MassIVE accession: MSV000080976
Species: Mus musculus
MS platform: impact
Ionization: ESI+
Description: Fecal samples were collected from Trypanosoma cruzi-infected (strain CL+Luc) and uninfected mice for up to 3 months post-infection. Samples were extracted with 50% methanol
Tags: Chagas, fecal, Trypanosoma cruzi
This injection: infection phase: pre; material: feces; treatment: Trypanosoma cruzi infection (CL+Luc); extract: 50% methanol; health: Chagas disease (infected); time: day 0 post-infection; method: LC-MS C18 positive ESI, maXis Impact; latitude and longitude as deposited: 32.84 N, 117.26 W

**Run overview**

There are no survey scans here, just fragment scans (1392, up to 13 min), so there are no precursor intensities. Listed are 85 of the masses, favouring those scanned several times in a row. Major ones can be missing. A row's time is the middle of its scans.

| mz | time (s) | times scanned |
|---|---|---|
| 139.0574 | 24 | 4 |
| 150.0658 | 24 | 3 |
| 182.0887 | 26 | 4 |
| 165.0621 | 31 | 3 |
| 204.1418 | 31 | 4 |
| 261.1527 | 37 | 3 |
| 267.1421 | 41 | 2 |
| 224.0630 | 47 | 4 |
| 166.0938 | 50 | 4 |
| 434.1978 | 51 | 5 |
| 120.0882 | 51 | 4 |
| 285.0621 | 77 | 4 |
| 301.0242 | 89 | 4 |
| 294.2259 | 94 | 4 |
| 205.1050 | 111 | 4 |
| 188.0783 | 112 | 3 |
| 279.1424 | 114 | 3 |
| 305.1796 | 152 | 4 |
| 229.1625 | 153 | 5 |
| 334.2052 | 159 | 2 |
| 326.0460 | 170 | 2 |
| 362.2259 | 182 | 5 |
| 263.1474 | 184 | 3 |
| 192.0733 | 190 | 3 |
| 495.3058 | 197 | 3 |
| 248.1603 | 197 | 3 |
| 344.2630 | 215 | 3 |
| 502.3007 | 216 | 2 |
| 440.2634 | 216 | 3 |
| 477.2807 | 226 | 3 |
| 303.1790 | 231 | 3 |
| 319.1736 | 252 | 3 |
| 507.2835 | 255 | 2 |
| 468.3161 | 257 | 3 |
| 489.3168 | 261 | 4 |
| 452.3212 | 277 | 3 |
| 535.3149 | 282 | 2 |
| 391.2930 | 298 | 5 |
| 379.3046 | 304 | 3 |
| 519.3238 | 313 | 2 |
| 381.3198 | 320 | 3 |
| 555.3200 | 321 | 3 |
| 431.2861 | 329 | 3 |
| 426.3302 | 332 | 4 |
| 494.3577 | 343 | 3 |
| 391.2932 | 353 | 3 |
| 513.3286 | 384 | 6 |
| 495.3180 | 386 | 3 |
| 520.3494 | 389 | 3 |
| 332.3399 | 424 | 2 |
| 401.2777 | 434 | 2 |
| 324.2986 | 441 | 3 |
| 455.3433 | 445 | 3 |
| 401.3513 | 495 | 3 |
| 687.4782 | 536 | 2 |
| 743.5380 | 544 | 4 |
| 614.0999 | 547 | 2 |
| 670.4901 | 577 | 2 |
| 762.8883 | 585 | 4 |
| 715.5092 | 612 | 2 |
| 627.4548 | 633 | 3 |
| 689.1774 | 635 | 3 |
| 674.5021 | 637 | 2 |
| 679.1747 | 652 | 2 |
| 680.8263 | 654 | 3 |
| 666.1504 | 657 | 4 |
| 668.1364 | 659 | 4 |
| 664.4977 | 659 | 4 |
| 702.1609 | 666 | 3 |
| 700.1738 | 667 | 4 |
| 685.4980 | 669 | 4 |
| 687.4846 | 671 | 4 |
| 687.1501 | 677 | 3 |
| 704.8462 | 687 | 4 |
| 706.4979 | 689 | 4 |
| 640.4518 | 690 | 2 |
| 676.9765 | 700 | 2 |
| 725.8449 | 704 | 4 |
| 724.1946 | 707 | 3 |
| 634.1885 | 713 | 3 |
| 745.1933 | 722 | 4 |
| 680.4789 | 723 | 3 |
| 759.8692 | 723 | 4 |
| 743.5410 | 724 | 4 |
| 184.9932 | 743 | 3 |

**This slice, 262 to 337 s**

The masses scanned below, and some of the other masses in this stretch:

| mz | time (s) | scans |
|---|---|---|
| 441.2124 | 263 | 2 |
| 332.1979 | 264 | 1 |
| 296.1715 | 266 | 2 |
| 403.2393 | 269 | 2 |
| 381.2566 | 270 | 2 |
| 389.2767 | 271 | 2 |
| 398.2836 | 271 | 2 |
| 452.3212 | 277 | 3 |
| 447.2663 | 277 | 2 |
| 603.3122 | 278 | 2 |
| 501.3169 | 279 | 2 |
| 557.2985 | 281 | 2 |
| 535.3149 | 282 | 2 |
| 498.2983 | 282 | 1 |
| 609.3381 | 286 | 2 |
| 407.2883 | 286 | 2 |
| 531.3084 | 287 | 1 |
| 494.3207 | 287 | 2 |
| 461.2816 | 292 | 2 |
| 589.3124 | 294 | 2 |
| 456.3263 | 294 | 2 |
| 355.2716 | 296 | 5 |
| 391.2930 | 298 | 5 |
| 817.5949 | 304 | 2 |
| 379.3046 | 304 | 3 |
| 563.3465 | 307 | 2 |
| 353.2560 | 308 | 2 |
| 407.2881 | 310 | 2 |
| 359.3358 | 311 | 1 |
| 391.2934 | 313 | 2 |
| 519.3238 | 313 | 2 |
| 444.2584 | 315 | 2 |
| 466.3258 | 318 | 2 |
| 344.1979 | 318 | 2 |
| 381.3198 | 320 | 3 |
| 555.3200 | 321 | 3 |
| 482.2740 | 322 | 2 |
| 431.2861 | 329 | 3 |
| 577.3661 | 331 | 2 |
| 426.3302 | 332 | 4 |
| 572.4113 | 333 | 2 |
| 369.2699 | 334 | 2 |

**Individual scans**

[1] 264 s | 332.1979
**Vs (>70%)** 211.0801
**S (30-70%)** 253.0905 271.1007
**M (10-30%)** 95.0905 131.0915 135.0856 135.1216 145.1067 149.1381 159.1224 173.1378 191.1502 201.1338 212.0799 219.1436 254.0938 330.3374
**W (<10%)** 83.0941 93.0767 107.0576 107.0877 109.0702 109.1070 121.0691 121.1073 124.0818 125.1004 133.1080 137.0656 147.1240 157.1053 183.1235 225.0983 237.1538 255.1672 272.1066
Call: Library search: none. No confident formula. Low-mass fragments fit 147.1240 C5H15N4O+, 107.0877 C8H11+.

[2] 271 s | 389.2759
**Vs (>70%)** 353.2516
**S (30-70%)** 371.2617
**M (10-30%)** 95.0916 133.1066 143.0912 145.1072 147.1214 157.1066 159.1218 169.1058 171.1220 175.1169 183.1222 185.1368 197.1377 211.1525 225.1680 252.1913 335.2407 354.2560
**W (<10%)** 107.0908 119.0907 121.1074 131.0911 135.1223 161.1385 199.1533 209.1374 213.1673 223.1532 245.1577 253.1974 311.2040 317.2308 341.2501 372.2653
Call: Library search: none. Tentative formulas, best first: C21H41O4S+ 0.12.

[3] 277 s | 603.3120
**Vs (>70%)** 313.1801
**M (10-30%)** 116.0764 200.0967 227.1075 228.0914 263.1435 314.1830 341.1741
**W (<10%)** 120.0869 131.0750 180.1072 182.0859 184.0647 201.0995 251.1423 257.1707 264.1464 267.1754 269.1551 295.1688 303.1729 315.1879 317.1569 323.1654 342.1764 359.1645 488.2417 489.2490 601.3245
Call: Ion formula probably C30H43N4O9+. (p = 0.53).
Peak formulas, by exact mass:
  227.1075 = C15H15O2+
  263.1435 = C19H19O+
  269.1551 = C18H21O2+
  488.2417 = C25H34N3O7+

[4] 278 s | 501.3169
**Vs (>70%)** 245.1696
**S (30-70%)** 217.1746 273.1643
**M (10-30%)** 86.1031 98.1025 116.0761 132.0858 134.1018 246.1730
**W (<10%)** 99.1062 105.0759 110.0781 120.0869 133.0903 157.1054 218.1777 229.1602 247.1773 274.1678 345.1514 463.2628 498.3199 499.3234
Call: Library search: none. Tentative formulas, best first: C29H45N2O3S+ 0.11.

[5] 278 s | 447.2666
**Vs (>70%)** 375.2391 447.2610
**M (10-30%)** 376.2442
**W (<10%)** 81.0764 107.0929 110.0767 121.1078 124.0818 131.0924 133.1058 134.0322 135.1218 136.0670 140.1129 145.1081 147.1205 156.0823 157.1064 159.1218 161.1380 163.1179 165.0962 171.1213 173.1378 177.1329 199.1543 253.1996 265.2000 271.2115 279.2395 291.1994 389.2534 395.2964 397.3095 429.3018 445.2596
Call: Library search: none. No confident formula. Low-mass fragments fit 156.0823 C11H10N+, 145.1081 C5H13N4O+.

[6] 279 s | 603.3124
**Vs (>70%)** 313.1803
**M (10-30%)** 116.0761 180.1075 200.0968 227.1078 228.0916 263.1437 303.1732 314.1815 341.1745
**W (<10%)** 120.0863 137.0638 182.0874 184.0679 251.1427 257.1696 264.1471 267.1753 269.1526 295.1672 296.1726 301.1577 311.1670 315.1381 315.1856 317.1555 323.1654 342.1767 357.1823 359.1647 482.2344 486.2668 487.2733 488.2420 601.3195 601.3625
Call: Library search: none. Tentative formulas, best first: C33H48O8P+ 0.16.

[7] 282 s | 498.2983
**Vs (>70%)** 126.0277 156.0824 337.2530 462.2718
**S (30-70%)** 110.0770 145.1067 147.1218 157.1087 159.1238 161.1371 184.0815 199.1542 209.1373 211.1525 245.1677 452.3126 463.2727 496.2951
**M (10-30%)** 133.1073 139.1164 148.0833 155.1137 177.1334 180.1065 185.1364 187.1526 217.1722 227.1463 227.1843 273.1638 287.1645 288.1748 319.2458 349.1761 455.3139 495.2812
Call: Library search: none. No confident formula. Low-mass fragments fit 159.1238 C6H15N4O+, 156.0824 C11H10N+.

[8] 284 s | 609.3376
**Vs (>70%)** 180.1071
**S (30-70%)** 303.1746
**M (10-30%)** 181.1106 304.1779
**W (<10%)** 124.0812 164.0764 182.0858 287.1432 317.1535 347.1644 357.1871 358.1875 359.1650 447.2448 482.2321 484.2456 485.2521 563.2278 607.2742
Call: Ion formula probably C33H45N4O7+.

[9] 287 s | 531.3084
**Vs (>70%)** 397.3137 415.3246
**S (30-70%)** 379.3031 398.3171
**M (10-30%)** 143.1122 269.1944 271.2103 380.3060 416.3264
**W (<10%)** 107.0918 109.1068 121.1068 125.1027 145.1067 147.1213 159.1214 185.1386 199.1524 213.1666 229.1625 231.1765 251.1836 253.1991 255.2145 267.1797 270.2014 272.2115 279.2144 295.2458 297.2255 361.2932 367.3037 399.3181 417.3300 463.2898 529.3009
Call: Ion formula probably C27H48O8P+. A better scan would help confirm this. Much of the strong signal is not assigned to this ion.

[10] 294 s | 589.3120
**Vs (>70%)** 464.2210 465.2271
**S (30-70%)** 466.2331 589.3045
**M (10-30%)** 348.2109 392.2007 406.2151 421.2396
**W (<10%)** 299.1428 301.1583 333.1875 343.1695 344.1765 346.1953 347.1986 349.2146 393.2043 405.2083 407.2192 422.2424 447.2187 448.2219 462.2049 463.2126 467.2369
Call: Ion C33H41N4O6+, likely [M+H]+ of C33H40N4O6; structure open. (p = 0.87). Likely class: Tetrapyrroles and derivatives.
Structure candidates for C33H40N4O6 [M+H]+, most likely first:
  0.13 CC=C1C(=CC2=NC(=Cc3[nH]c(CC4NC(=O)C(CC)=C4C)c(C)c3CCC(=O)O)C(CCC(=O)O)=C2C)NC(=O)C1C (in silico)
  0.87 not listed
Peak formulas, by exact mass:
  333.1875 = C23H25O2+
  346.1953 = C22H24N3O+
  348.2109 = C22H26N3O+
  406.2151 = C24H28N3O3+
  447.2187 = C28H31O5+
  465.2271 = C28H33O6+
  589.3045 = precursor

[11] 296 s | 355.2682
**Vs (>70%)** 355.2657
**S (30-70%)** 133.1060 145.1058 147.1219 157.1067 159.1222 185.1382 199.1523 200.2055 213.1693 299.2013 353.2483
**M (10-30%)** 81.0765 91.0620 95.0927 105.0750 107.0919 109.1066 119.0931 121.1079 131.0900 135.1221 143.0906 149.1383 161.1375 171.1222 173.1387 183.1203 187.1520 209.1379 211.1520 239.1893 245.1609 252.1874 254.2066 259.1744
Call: Ion formula probably C24H35O2+. A better scan would help confirm this. Much of the strong signal is not assigned to this ion.

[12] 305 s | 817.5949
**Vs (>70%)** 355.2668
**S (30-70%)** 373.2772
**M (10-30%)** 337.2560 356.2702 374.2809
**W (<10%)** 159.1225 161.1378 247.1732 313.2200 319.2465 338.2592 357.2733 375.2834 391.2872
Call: Ion formula probably C48H81O10+. A better scan would help confirm this. (p = 0.83).
Peak formulas, by exact mass:
  337.2560 = C24H33O+
  355.2668 = C24H35O2+
  373.2772 = C24H37O3+

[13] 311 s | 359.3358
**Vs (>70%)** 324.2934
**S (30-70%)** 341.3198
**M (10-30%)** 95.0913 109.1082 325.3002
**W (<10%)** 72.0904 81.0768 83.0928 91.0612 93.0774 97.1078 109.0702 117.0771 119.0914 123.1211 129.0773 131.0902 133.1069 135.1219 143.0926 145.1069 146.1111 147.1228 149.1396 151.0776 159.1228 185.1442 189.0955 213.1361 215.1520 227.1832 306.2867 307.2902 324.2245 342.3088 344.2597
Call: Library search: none. No confident formula. Low-mass fragments fit 149.1396 C5H17N4O+, 143.0926 C5H11N4O+.

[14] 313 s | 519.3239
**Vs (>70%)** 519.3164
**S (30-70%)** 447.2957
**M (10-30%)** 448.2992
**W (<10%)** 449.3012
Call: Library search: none. Tentative formulas, best first: C32H43N2O4+ 0.16.

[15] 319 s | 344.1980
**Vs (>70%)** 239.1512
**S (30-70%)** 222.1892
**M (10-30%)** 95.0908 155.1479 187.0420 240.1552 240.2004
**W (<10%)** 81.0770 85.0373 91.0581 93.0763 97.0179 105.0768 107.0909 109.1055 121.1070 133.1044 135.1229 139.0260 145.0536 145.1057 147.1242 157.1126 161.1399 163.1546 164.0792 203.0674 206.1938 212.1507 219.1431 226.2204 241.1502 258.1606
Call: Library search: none. No confident formula. Low-mass fragments fit 161.1399 C6H17N4O+, 147.1242 C5H15N4O+.

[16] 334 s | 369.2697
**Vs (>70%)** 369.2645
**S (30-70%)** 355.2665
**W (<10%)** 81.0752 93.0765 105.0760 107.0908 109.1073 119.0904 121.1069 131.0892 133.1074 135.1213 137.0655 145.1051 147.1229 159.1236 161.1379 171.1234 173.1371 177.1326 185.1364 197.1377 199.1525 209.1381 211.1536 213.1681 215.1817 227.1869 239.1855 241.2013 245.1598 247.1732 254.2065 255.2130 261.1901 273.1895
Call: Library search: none. Tentative formulas, best first: C19H37N4OS+ 0.10. Low-mass fragments fit 159.1236 C6H15N4O+.

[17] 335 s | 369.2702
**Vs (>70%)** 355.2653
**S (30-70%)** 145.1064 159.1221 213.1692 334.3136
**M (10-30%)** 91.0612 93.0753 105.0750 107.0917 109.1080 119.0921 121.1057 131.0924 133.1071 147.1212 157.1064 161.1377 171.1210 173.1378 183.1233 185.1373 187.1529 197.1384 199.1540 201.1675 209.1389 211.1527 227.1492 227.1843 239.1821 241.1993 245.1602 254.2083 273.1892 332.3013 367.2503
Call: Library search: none. Tentative formulas, best first: C19H37N4OS+ 0.12.

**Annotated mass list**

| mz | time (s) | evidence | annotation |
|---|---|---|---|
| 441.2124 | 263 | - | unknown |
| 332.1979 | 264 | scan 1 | unknown |
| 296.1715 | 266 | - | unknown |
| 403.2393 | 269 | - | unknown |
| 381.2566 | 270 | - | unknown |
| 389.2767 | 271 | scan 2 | unknown |
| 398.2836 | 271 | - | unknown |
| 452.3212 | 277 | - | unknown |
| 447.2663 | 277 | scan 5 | unknown |
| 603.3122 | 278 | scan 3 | tentatively C30H43N4O9+ |
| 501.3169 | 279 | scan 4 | unknown |
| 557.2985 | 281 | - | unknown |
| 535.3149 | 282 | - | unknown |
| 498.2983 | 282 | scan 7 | unknown |
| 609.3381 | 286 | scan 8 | tentatively C33H45N4O7+ |
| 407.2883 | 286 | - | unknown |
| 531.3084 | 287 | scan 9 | tentatively C27H48O8P+ (the spectrum may be mixed) |
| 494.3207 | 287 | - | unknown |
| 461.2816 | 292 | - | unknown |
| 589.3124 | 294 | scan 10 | probably C33H40N4O6 [M+H]+ |
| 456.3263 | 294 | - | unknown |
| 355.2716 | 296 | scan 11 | tentatively C24H35O2+ (the spectrum may be mixed) |
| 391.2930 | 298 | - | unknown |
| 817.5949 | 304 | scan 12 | tentatively C48H81O10+ |
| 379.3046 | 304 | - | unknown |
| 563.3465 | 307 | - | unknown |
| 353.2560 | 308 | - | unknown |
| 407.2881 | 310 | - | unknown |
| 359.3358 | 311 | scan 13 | unknown |
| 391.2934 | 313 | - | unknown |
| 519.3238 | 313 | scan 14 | unknown |
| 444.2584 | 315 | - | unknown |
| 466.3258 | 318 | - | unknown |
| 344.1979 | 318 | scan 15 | unknown |
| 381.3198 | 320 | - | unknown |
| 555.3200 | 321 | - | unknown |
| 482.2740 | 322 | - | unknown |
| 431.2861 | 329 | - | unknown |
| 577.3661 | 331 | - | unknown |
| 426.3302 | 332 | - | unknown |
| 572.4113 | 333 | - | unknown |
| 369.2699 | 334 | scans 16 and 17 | unknown |